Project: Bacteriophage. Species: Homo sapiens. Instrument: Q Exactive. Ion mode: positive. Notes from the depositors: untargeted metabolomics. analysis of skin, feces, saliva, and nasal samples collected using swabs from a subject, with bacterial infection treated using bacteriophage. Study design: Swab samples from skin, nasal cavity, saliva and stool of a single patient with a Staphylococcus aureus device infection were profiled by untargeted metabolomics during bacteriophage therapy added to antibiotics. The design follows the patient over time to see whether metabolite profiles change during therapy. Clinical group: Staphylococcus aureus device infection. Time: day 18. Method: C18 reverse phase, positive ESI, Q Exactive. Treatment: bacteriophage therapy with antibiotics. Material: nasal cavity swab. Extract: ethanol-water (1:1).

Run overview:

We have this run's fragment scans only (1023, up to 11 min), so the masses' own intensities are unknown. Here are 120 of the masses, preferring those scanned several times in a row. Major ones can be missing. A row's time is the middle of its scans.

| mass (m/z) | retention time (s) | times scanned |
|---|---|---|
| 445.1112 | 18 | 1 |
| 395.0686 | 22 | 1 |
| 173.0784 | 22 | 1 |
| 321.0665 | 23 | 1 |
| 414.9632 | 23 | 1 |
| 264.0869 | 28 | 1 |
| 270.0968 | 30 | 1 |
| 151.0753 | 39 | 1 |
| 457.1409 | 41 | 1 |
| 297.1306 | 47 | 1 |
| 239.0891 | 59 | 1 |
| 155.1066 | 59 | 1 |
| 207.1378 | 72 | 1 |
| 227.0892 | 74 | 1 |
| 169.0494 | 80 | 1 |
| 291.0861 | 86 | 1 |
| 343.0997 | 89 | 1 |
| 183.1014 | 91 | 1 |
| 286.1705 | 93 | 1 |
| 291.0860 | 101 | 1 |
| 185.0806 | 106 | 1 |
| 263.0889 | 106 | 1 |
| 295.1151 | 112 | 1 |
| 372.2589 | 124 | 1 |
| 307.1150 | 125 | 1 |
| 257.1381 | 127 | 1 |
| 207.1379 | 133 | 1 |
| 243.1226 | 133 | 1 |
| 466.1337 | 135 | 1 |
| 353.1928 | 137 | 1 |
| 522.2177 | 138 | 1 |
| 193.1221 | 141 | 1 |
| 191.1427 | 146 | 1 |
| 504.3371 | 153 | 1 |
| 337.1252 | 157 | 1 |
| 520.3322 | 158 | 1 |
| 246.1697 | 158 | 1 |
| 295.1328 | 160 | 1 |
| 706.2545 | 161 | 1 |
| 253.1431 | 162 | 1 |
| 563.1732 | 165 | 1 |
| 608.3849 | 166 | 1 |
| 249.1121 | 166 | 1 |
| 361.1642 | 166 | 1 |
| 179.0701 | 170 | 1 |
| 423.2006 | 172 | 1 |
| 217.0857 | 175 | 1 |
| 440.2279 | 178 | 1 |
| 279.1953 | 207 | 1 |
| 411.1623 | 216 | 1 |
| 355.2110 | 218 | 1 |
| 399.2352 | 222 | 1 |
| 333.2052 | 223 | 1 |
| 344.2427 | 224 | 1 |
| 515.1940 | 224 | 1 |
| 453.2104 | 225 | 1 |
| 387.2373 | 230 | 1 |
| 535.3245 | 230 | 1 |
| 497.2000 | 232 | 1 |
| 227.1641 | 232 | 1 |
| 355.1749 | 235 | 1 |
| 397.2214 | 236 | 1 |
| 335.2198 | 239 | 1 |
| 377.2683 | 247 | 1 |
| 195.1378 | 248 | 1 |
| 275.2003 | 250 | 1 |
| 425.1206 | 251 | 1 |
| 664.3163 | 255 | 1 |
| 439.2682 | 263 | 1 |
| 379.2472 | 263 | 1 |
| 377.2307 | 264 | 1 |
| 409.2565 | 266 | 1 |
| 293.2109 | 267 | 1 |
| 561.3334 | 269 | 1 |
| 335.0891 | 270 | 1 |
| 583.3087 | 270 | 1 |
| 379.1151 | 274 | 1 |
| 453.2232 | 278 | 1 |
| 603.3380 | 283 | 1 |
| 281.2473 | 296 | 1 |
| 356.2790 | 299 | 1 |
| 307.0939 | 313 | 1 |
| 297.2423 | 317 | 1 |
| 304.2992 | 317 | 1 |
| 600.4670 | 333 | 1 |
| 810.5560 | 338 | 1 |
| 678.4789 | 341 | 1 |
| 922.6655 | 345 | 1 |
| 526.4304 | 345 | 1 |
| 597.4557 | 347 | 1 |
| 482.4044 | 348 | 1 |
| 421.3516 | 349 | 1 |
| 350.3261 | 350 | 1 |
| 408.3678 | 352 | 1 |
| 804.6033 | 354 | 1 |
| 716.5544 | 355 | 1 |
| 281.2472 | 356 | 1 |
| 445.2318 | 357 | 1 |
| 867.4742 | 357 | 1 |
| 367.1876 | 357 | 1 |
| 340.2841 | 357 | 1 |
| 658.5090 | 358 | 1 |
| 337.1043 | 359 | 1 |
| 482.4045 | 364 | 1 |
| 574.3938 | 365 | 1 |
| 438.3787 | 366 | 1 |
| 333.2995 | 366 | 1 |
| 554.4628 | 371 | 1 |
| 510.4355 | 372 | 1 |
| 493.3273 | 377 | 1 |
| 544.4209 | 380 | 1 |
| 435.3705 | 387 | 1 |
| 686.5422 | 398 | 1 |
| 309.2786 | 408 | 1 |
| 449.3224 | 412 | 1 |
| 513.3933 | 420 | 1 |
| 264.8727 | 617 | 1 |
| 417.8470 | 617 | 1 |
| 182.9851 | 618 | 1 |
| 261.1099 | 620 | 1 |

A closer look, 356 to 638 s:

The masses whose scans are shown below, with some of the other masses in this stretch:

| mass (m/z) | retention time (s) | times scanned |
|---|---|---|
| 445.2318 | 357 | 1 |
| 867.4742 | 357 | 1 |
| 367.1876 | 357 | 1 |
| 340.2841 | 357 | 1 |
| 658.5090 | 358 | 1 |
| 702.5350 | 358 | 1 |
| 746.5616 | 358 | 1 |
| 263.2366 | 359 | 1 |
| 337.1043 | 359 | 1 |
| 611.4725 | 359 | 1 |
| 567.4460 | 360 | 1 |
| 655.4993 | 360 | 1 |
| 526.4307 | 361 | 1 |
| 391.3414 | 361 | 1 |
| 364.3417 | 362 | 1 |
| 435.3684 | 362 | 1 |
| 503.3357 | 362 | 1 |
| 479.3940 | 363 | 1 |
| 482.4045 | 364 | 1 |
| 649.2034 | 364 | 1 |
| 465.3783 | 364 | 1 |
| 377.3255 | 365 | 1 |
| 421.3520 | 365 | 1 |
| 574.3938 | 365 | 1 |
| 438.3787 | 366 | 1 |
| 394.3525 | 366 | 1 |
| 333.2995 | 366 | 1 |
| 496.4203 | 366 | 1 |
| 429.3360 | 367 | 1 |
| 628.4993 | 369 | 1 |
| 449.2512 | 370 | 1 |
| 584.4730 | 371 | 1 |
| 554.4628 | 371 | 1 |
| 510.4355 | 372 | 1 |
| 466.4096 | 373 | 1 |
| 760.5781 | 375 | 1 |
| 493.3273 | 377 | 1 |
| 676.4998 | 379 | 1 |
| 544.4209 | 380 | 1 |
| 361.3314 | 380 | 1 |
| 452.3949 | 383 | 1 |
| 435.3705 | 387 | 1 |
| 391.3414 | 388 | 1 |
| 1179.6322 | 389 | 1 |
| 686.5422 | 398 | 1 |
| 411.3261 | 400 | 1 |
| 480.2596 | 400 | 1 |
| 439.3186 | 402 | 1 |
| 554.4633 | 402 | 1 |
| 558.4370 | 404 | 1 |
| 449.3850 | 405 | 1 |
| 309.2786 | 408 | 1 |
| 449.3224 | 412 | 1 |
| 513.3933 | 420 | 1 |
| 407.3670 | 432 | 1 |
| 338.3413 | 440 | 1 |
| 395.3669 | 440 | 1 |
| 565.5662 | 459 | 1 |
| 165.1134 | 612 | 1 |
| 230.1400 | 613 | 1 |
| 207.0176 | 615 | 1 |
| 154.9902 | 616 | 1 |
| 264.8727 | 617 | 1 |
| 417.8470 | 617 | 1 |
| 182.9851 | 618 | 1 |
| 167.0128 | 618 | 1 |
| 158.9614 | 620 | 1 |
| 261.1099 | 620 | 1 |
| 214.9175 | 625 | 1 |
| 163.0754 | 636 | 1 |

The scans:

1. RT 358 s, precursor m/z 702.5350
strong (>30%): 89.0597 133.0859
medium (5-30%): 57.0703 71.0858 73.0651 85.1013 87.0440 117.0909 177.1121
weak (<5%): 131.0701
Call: Ion C35H76NO12+, likely [M+NH4]+ of C35H72O12; structure open. Likely class: Organooxygen compounds.
Assigned peaks:
- 177.1121: C8H17O4+
- 133.0859: C6H13O3+
- 131.0701: C6H11O3+
- 117.0909: C6H13O2+
- 89.0597: C4H9O2+
- 87.0440: C4H7O2+
- 85.1013: C6H13+
- 73.0651: C4H9O+
- 71.0858: C5H11+
- 57.0703: C4H9+

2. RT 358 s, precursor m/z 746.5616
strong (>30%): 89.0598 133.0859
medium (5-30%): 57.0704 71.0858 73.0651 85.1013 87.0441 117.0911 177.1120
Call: Ion C37H80NO13+, likely [M+NH4]+ of C37H76O13; structure open. Likely class: Organooxygen compounds.
Assigned peaks:
- 177.1120: C8H17O4+
- 133.0859: C6H13O3+
- 117.0911: C6H13O2+
- 89.0598: C4H9O2+
- 87.0441: C4H7O2+
- 85.1013: C6H13+
- 73.0651: C4H9O+
- 71.0858: C5H11+
- 57.0704: C4H9+

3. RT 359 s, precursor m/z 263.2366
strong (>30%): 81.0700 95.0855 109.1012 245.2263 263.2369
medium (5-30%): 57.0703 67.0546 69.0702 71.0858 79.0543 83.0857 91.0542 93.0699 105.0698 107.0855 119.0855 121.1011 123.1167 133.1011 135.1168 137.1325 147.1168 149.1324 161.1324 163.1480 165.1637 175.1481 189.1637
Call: Composition C18H31O+; not identified further. Likely class: Fatty Acyls.
Assigned peaks:
- 263.2369: C18H31O+ precursor
- 245.2263: C18H29+ loss of H2O
- 189.1637: C14H21+ loss of C4H10O
- 175.1481: C13H19+ loss of C5H12O
- 165.1637: C12H21+ loss of C6H10O
- 163.1480: C12H19+
- 161.1324: C12H17+
- 149.1324: C11H17+
- 147.1168: C11H15+
- 137.1325: C10H17+
- 135.1168: C10H15+
- 133.1011: C10H13+
- 123.1167: C9H15+
- 121.1011: C9H13+
- 119.0855: C9H11+
- 109.1012: C8H13+
- 107.0855: C8H11+
- 105.0698: C8H9+
- 95.0855: C7H11+
- 93.0699: C7H9+
- 91.0542: C7H7+
- 83.0857: C6H11+
- 81.0700: C6H9+
- 79.0543: C6H7+
- 71.0858: C5H11+
- 69.0702: C5H9+
- 67.0546: C5H7+
- 57.0703: C4H9+

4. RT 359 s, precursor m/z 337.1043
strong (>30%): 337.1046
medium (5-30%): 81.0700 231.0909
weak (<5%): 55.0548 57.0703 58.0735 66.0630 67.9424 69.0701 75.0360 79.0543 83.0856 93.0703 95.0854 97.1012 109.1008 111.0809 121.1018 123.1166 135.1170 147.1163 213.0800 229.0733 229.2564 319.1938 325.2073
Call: Tentative composition C18H18NaO5+.
Assigned peaks:
- 337.1046: C18H18NaO5+ precursor
- 147.1163: C11H15+
- 135.1170: C10H15+
- 121.1018: C9H13+
- 111.0809: C7H11O+
- 109.1008: C8H13+
- 97.1012: C7H13+
- 95.0854: C7H11+
- 93.0703: C7H9+
- 83.0856: C6H11+
- 81.0700: C6H9+
- 79.0543: C6H7+
- 69.0701: C5H9+
- 57.0703: C4H9+
- 55.0548: C4H7+

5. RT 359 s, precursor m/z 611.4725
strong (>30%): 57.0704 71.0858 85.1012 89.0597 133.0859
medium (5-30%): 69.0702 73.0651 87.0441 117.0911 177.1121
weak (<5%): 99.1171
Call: Tentatively CCCCCCCCCCCCCCOCCOCCOCCOCCOCCOCCOCCOCCOCCO or a related isomer (C32H66O10, [M+H]+). Likely class: Organooxygen compounds.
Assigned peaks:
- 177.1121: C8H17O4+
- 133.0859: C6H13O3+
- 117.0911: C6H13O2+
- 99.1171: C7H15+
- 89.0597: C4H9O2+
- 87.0441: C4H7O2+
- 85.1012: C6H13+
- 73.0651: C4H9O+
- 71.0858: C5H11+
- 69.0702: C5H9+
- 57.0704: C4H9+

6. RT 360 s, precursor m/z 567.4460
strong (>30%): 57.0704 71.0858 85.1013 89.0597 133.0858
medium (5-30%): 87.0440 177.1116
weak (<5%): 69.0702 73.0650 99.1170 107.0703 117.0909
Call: Tentatively CCCCCCCCCCCCCCOCCOCCOCCOCCOCCOCCOCCOCCO or a related isomer (C30H62O9, [M+H]+). Likely class: Organooxygen compounds.
Assigned peaks:
- 177.1116: C8H17O4+
- 133.0858: C6H13O3+
- 117.0909: C6H13O2+
- 107.0703: C4H11O3+
- 99.1170: C7H15+
- 89.0597: C4H9O2+
- 87.0440: C4H7O2+
- 85.1013: C6H13+
- 73.0650: C4H9O+
- 71.0858: C5H11+
- 69.0702: C5H9+
- 57.0704: C4H9+

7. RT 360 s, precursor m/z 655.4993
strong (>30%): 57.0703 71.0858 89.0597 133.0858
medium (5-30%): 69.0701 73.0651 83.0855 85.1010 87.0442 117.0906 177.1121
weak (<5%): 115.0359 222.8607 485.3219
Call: Tentatively CCCCCCCCCCCCCCOCCOCCOCCOCCOCCOCCOCCOCCOCCOCCO or a related isomer (C34H70O11, [M+H]+). Likely class: Organooxygen compounds.
Assigned peaks:
- 177.1121: C8H17O4+
- 133.0858: C6H13O3+
- 117.0906: C6H13O2+
- 89.0597: C4H9O2+
- 87.0442: C4H7O2+
- 85.1010: C6H13+
- 83.0855: C6H11+
- 73.0651: C4H9O+
- 71.0858: C5H11+
- 69.0701: C5H9+
- 57.0703: C4H9+

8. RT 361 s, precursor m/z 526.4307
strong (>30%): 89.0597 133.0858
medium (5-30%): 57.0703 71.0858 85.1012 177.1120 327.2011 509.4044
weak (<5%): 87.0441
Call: Tentatively CCCCCCCCCCCCCOCCOCCOCCOCCOCCOCCOCCO or a related isomer (C27H56O8, [M+NH4]+). Likely class: Organooxygen compounds.
Assigned peaks:
- 509.4044: C27H57O8+ loss of NH3
- 327.2011: C14H31O8+
- 87.0441: C4H7O2+
- 85.1012: C6H13+
- 71.0858: C5H11+
- 57.0703: C4H9+

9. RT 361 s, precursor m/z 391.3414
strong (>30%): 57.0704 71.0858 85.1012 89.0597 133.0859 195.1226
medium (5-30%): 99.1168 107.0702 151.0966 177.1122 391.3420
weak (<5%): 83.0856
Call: Tentatively 2-[2-[2-(2-tetradecoxyethoxy)ethoxy]ethoxy]ethanol, CCCCCCCCCCCCCCOCCOCCOCCOCCO or a related isomer (C22H46O5, [M+H]+). Likely class: Organooxygen compounds.
Assigned peaks:
- 391.3420: C22H47O5+ precursor
- 195.1226: C8H19O5+
- 151.0966: C6H15O4+
- 107.0702: C4H11O3+
- 99.1168: C7H15+
- 85.1012: C6H13+
- 83.0856: C6H11+
- 71.0858: C5H11+
- 57.0704: C4H9+

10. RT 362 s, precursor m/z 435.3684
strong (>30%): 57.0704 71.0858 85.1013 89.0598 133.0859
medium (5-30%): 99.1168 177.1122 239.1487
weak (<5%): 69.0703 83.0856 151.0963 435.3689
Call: Tentatively CCCCCCCCCCCCCCOCCOCCOCCOCCOCCO or a related isomer (C24H50O6, [M+H]+). Likely class: Organooxygen compounds.
Assigned peaks:
- 435.3689: C24H51O6+ precursor
- 239.1487: C10H23O6+
- 151.0963: C6H15O4+
- 99.1168: C7H15+
- 85.1013: C6H13+
- 83.0856: C6H11+
- 71.0858: C5H11+
- 69.0703: C5H9+
- 57.0704: C4H9+

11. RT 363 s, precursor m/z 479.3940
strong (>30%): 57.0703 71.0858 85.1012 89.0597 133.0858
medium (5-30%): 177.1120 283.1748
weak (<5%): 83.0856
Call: Tentatively 3,6,9,12,15,18-Hexaoxadotriacontan-1-ol, CCCCCCCCCCCCCCOCCOCCOCCOCCOCCOCCO or a related isomer (C26H54O7, [M+H]+). Likely class: Organooxygen compounds.
Assigned peaks:
- 283.1748: C12H27O7+
- 85.1012: C6H13+
- 83.0856: C6H11+
- 71.0858: C5H11+
- 57.0703: C4H9+

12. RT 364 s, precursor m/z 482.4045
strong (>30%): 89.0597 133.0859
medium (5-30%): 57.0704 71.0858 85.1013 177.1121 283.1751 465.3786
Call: Ion C25H56NO7+, likely [M+NH4]+ of C25H52O7; structure open. Likely class: Organooxygen compounds.
Assigned peaks:
- 465.3786: C25H53O7+ loss of NH3
- 283.1751: C12H27O7+
- 85.1013: C6H13+
- 71.0858: C5H11+
- 57.0704: C4H9+

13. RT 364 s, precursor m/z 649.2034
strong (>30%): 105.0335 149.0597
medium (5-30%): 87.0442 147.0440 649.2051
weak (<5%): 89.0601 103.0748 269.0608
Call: By mass alone: 87.0442 C4H7O2+. Candidate ion formulas, none certain: C33H33N2O12+ 0.10. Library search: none.

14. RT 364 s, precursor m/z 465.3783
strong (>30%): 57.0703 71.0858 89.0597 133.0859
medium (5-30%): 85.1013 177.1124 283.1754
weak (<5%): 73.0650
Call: Elutes with scan 12, and together they fit one molecule, C25H52O7, as [M+NH4]+ there and [M+H]+ here. That would make the ion C25H53O7+.
Assigned peaks:
- 283.1754: C12H27O7+
- 85.1013: C6H13+
- 73.0650: C4H9O+
- 71.0858: C5H11+
- 57.0703: C4H9+

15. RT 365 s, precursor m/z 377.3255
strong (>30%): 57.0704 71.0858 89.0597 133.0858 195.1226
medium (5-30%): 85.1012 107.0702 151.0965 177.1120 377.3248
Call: Composition C21H45O5+; not identified further. Likely class: Organooxygen compounds.
Assigned peaks:
- 377.3248: C21H45O5+ precursor
- 195.1226: C8H19O5+
- 151.0965: C6H15O4+
- 107.0702: C4H11O3+
- 85.1012: C6H13+
- 71.0858: C5H11+
- 57.0704: C4H9+

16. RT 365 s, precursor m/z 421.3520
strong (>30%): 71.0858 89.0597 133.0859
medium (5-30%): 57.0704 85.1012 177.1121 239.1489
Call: Ion C23H49O6+, likely [M+H]+ of C23H48O6; structure open. Likely class: Organooxygen compounds.
Assigned peaks:
- 239.1489: C10H23O6+
- 85.1012: C6H13+
- 71.0858: C5H11+
- 57.0704: C4H9+
Chance of each structure for C23H48O6 [M+H]+:
- 2-[2-[2-[2-(2-tridecoxyethoxy)ethoxy]ethoxy]ethoxy]ethanol, CCCCCCCCCCCCCOCCOCCOCCOCCOCCO (48%)
- something else (52%)

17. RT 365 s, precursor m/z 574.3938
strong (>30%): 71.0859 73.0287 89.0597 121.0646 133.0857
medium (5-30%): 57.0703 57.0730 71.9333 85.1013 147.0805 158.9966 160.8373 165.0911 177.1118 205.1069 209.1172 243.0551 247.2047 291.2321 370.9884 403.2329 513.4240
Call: Tentatively CCCCCCCCCc1ccc(OCCOCCOCCOCCOCCOCCOCCC(=O)O)cc1 or a related isomer (C30H52O9, [M+NH4]+).
Assigned peaks:
- 403.2329: C20H35O8+
- 291.2321: C19H31O2+
- 247.2047: C17H27O+
- 209.1172: C12H17O3+
- 205.1069: C9H17O5+
- 177.1118: C8H17O4+
- 165.0911: C10H13O2+
- 147.0805: C10H11O+
- 133.0857: C6H13O3+
- 121.0646: C8H9O+
- 89.0597: C4H9O2+
- 85.1013: C6H13+
- 73.0287: C3H5O2+
- 71.0859: C5H11+
- 57.0703: C4H9+
Chance of each structure for C30H52O9 [M+NH4]+:
- CCCCCCCCCc1ccc(OCCOCCOCCOCCOCCOCCOCCC(=O)O)cc1 (21%)
- CCCCCCCCCc1ccc(OCCOCCOCCOCCOCCOCCOCCOC=O)cc1 (in silico) (5%)
- something else (74%)

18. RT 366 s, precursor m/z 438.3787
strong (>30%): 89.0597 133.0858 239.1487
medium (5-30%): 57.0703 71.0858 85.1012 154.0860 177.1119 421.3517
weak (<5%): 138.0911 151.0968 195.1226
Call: Appears at about the same time as scan 16, and the two masses fit one molecule, C23H48O6, as [M+H]+ there and [M+NH4]+ here. The ion is then C23H52NO6+.
Assigned peaks:
- 421.3517: C23H49O6+ loss of NH3
- 239.1487: C10H23O6+
- 195.1226: C8H19O5+
- 154.0860: C8H12NO2+
- 151.0968: C6H15O4+
- 85.1012: C6H13+
- 71.0858: C5H11+
- 57.0703: C4H9+

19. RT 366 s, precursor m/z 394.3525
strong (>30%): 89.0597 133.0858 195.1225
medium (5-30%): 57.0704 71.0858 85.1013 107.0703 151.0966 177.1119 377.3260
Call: Ion C21H48NO5+, likely [M+NH4]+ of C21H44O5; structure open. Likely class: Organooxygen compounds.
Assigned peaks:
- 377.3260: C21H45O5+ loss of NH3
- 195.1225: C8H19O5+
- 151.0966: C6H15O4+
- 107.0703: C4H11O3+
- 85.1013: C6H13+
- 71.0858: C5H11+
- 57.0704: C4H9+

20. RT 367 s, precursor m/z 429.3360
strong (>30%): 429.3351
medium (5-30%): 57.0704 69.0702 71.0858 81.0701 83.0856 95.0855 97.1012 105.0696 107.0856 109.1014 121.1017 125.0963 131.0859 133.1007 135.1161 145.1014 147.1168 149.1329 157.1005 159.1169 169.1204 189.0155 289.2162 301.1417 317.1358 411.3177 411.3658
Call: Ion C28H45O3+, likely [M+H]+ of C28H44O3; structure open.
Assigned peaks:
- 429.3351: C28H45O3+ precursor
- 289.2162: C19H29O2+
- 159.1169: C12H15+
- 157.1005: C12H13+
- 149.1329: C11H17+
- 147.1168: C11H15+
- 145.1014: C11H13+
- 135.1161: C10H15+
- 133.1007: C10H13+
- 131.0859: C10H11+
- 125.0963: C8H13O+
- 121.1017: C9H13+
- 109.1014: C8H13+
- 107.0856: C8H11+
- 105.0696: C8H9+
- 97.1012: C7H13+
- 95.0855: C7H11+
- 83.0856: C6H11+
- 81.0701: C6H9+
- 71.0858: C5H11+
- 69.0702: C5H9+
- 57.0704: C4H9+
Chance of each structure for C28H44O3 [M+H]+:
- Ergosterol peroxide, CC(C)C(C)C=CC(C)C1CCC2C1(C)CCC1C23C=CC2(CC(O)CCC12C)OO3 (17%)
- CCCCCCCCC(=O)OC1CCC2(C)C(=CCC3C4CCC(=O)C4(C)CCC32)C1 (6%)
- something else (77%)

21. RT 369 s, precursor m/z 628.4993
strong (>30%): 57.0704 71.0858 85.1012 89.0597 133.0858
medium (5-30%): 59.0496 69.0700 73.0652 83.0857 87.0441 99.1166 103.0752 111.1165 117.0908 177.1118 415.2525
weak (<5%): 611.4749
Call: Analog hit: Polidocanol | CCCCCCCCCCCCOCCOCCOCCOCCOCCOCCOCCOCCOCCO | [M+NH4]+ | delta +28.0313 | +C2H4. 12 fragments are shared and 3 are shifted. Likely C32H66O10, observed as [M+NH4]+. Reads as C2H4 more (chain two carbons longer, or two methyls). The formula is firmer than the structure.
Assigned peaks:
- 611.4749: C32H67O10+ loss of NH3
- 415.2525: C18H39O10+
- 177.1118: C8H17O4+
- 133.0858: C6H13O3+
- 117.0908: C6H13O2+
- 111.1165: C8H15+
- 99.1166: C7H15+
- 89.0597: C4H9O2+
- 87.0441: C4H7O2+
- 85.1012: C6H13+
- 83.0857: C6H11+
- 73.0652: C4H9O+
- 71.0858: C5H11+
- 69.0700: C5H9+
- 57.0704: C4H9+

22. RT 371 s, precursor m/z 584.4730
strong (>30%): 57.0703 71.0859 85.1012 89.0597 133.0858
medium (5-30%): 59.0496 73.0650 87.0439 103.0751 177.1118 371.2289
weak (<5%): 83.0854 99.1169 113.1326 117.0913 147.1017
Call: Ion C30H66NO9+, likely [M+NH4]+ of C30H62O9; structure open. Likely class: Organooxygen compounds.
Assigned peaks:
- 177.1118: C8H17O4+
- 147.1017: C7H15O3+
- 133.0858: C6H13O3+
- 117.0913: C6H13O2+
- 113.1326: C8H17+
- 103.0751: C5H11O2+
- 99.1169: C7H15+
- 89.0597: C4H9O2+
- 87.0439: C4H7O2+
- 85.1012: C6H13+
- 83.0854: C6H11+
- 73.0650: C4H9O+
- 71.0859: C5H11+
- 59.0496: C3H7O+
- 57.0703: C4H9+
Chance of each structure for C30H62O9 [M+NH4]+:
- CCCCCCCCCCCCCCOCCOCCOCCOCCOCCOCCOCCOCCO (50%)
- something else (50%)

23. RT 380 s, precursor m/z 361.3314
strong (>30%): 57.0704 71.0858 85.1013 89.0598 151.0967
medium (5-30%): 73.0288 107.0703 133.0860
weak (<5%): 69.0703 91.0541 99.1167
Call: Tentatively 2-[2-(2-pentadecoxyethoxy)ethoxy]ethanol, CCCCCCCCCCCCCCCOCCOCCOCCO or a related isomer (C21H44O4, [M+H]+). Likely class: Organooxygen compounds.
Assigned peaks:
- 151.0967: C6H15O4+
- 107.0703: C4H11O3+
- 99.1167: C7H15+
- 91.0541: C7H7+
- 85.1013: C6H13+
- 73.0288: C3H5O2+
- 71.0858: C5H11+
- 69.0703: C5H9+
- 57.0704: C4H9+

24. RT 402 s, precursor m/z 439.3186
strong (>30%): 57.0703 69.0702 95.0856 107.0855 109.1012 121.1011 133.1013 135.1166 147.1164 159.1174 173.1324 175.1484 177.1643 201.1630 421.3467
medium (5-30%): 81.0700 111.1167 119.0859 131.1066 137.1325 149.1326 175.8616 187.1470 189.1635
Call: By mass alone: 173.1324 C13H17+, 149.1326 C11H17+, 147.1164 C11H15+, 137.1325 C10H17+, 135.1166 C10H15+, 133.1013 C10H13+, 131.1066 C7H15O2+, 121.1011 C9H13+, 119.0859 C9H11+, 111.1167 C8H15+, 109.1012 C8H13+, 107.0855 C8H11+, 95.0856 C7H11+, 81.0700 C6H9+, 69.0702 C5H9+, 57.0703 C4H9+. No formula scored well. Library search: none.

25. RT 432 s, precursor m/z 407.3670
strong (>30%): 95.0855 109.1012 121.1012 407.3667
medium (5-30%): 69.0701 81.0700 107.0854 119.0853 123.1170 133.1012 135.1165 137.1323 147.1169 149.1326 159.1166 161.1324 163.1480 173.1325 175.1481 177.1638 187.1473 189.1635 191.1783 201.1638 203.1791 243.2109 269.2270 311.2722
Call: Composition C30H47+; not identified further.
Assigned peaks:
- 407.3667: C30H47+ precursor
- 311.2722: C23H35+ loss of C7H12
- 269.2270: C20H29+
- 243.2109: C18H27+
- 203.1791: C15H23+
- 201.1638: C15H21+
- 189.1635: C14H21+
- 187.1473: C14H19+
- 177.1638: C13H21+
- 175.1481: C13H19+
- 173.1325: C13H17+
- 163.1480: C12H19+
- 161.1324: C12H17+
- 159.1166: C12H15+
- 149.1326: C11H17+
- 147.1169: C11H15+
- 137.1323: C10H17+
- 135.1165: C10H15+
- 133.1012: C10H13+
- 123.1170: C9H15+
- 121.1012: C9H13+
- 119.0853: C9H11+
- 109.1012: C8H13+
- 107.0854: C8H11+
- 95.0855: C7H11+
- 81.0700: C6H9+
- 69.0701: C5H9+

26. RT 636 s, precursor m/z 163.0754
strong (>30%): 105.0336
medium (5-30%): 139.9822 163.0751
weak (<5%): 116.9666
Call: Composition C10H11O2+; not identified further.
Assigned peaks:
- 163.0751: C10H11O2+ precursor
- 105.0336: C7H5O+ loss of C3H6O
Chance of each structure for C10H10O2 [M+H]+:
- Allyl benzoate, C=CCOC(=O)c1ccccc1 (30%)
- Benzoylacetone, CC(=O)CC(=O)c1ccccc1 (17%)
- something else (53%)

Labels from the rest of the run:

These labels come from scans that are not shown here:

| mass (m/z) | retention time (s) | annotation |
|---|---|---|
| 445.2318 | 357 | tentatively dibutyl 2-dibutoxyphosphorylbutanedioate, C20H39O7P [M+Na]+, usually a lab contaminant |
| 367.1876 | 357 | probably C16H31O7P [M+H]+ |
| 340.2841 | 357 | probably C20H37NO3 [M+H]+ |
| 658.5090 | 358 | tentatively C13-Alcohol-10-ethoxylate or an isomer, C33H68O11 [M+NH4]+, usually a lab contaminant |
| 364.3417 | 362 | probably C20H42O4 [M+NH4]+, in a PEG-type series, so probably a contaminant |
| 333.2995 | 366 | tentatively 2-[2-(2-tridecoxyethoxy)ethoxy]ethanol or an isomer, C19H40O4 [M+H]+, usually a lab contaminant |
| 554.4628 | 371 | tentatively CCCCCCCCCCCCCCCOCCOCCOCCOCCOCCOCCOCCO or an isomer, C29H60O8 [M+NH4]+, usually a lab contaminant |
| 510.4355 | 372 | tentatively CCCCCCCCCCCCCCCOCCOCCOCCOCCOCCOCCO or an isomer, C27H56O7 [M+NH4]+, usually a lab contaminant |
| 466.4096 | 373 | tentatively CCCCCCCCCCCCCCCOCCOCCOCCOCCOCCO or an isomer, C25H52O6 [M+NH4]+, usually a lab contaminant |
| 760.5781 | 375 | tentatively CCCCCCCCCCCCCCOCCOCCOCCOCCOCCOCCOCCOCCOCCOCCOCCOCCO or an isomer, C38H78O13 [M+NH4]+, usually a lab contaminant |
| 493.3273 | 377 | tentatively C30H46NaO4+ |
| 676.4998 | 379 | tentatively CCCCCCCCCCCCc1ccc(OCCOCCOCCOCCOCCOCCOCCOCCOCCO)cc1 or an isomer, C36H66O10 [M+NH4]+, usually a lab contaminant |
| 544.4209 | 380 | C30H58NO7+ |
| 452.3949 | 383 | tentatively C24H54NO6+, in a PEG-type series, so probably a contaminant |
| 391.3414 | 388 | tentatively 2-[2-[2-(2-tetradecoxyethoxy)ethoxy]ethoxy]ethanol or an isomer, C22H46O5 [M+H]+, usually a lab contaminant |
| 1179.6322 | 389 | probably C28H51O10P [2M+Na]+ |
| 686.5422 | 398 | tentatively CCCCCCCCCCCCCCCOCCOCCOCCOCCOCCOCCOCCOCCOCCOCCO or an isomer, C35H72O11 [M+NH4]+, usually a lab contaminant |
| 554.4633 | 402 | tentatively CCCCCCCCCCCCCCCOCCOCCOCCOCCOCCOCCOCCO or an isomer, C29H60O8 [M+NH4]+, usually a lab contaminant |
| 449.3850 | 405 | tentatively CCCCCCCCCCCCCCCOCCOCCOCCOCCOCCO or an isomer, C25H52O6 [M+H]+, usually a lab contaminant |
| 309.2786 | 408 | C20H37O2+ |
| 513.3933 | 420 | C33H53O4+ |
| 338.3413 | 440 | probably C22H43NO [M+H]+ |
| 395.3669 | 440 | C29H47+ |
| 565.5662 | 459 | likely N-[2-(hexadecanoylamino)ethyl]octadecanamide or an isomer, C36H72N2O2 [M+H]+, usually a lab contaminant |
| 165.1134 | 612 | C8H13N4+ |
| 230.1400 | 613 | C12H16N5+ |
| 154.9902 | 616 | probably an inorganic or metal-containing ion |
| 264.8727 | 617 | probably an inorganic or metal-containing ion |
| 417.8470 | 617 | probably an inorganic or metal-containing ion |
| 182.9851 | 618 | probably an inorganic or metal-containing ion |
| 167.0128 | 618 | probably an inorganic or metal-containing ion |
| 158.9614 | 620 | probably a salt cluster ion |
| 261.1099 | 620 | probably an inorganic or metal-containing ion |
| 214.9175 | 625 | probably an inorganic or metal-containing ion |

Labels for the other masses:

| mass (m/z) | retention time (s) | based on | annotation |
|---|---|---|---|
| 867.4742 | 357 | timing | probably [2M+Na]+ of the molecule that gives 445.2318 (tentatively dibutyl 2-dibutoxyphosphorylbutanedioate), usually a lab contaminant |
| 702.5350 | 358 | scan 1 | probably C35H72O12 [M+NH4]+ |
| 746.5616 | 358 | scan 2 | probably C37H76O13 [M+NH4]+ |
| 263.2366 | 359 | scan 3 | C18H31O+ |
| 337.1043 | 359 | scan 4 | tentatively C18H18NaO5+ |
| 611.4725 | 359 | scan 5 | tentatively CCCCCCCCCCCCCCOCCOCCOCCOCCOCCOCCOCCOCCOCCO or an isomer, C32H66O10 [M+H]+, usually a lab contaminant |
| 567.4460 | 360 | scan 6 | tentatively CCCCCCCCCCCCCCOCCOCCOCCOCCOCCOCCOCCOCCO or an isomer, C30H62O9 [M+H]+, usually a lab contaminant |
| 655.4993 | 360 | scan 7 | tentatively CCCCCCCCCCCCCCOCCOCCOCCOCCOCCOCCOCCOCCOCCOCCO or an isomer, C34H70O11 [M+H]+, usually a lab contaminant |
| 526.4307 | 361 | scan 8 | tentatively CCCCCCCCCCCCCOCCOCCOCCOCCOCCOCCOCCO or an isomer, C27H56O8 [M+NH4]+, usually a lab contaminant |
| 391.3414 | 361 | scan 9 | tentatively 2-[2-[2-(2-tetradecoxyethoxy)ethoxy]ethoxy]ethanol or an isomer, C22H46O5 [M+H]+, usually a lab contaminant |
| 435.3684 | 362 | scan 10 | tentatively CCCCCCCCCCCCCCOCCOCCOCCOCCOCCO or an isomer, C24H50O6 [M+H]+, usually a lab contaminant |
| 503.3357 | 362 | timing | probably [M+K]+ of the molecule that gives 465.3783 (C25H52O7), in a PEG-type series, so probably a contaminant |
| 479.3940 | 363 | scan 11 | tentatively 3,6,9,12,15,18-Hexaoxadotriacontan-1-ol or an isomer, C26H54O7 [M+H]+, usually a lab contaminant |
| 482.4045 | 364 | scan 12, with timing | probably [M+NH4]+ of the molecule that gives 465.3783 (C25H52O7), in a PEG-type series, so probably a contaminant |
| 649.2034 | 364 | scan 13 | unlabelled |
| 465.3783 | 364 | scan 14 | probably C25H52O7 [M+H]+, in a PEG-type series, so probably a contaminant |
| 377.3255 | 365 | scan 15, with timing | probably [M+H]+ of the molecule that gives 394.3525 (C21H44O5), in a PEG-type series, so probably a contaminant |
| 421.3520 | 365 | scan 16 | probably C23H48O6 [M+H]+, in a PEG-type series, so probably a contaminant |
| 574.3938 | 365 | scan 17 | tentatively CCCCCCCCCc1ccc(OCCOCCOCCOCCOCCOCCOCCC(=O)O)cc1 or an isomer, C30H52O9 [M+NH4]+, usually a lab contaminant |
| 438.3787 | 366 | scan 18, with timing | probably [M+NH4]+ of the molecule that gives 421.3520 (C23H48O6), in a PEG-type series, so probably a contaminant |
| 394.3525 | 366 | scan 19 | probably C21H44O5 [M+NH4]+, in a PEG-type series, so probably a contaminant |
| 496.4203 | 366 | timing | probably [M+NH4]+ of the molecule that gives 479.3940 (tentatively 3,6,9,12,15,18-Hexaoxadotriacontan-1-ol or an isomer), usually a lab contaminant |
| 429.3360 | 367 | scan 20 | probably C28H44O3 [M+H]+ |
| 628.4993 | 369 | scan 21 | probably C32H66O10 [M+NH4]+, in a PEG-type series, so probably a contaminant |
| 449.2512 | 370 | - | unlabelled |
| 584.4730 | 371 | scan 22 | probably C30H62O9 [M+NH4]+, in a PEG-type series, so probably a contaminant |
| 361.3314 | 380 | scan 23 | tentatively 2-[2-(2-pentadecoxyethoxy)ethoxy]ethanol or an isomer, C21H44O4 [M+H]+, usually a lab contaminant |
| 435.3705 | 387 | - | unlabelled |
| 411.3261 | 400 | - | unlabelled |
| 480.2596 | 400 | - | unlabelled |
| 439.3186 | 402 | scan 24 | unlabelled |
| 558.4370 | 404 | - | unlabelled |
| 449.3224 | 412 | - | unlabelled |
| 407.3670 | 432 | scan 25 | C30H47+ |
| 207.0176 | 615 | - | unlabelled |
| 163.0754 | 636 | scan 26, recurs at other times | C10H11O2+ (perhaps background, or a peak's tail) |

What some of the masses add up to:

- At 357 s, 2 masses probably come from one molecule, tentatively dibutyl 2-dibutoxyphosphorylbutanedioate (C20H39O7P), usually a lab contaminant: 445.2318 [M+Na]+ and 867.4742 [2M+Na]+.
- At 363 s, 2 masses probably come from one molecule, tentatively 3,6,9,12,15,18-Hexaoxadotriacontan-1-ol or an isomer (C26H54O7), usually a lab contaminant: 479.3940 [M+H]+ and 496.4203 [M+NH4]+.
- At 364 s, 3 masses probably come from one molecule, C25H52O7, in a PEG-type series, so probably a contaminant: 465.3783 [M+H]+, 482.4045 [M+NH4]+ and 503.3357 [M+K]+.
- At 365 s, 2 masses probably come from one molecule, C23H48O6, in a PEG-type series, so probably a contaminant: 421.3520 [M+H]+ and 438.3787 [M+NH4]+.
- At 366 s, 2 masses probably come from one molecule, C21H44O5, in a PEG-type series, so probably a contaminant: 394.3525 [M+NH4]+ and 377.3255 [M+H]+.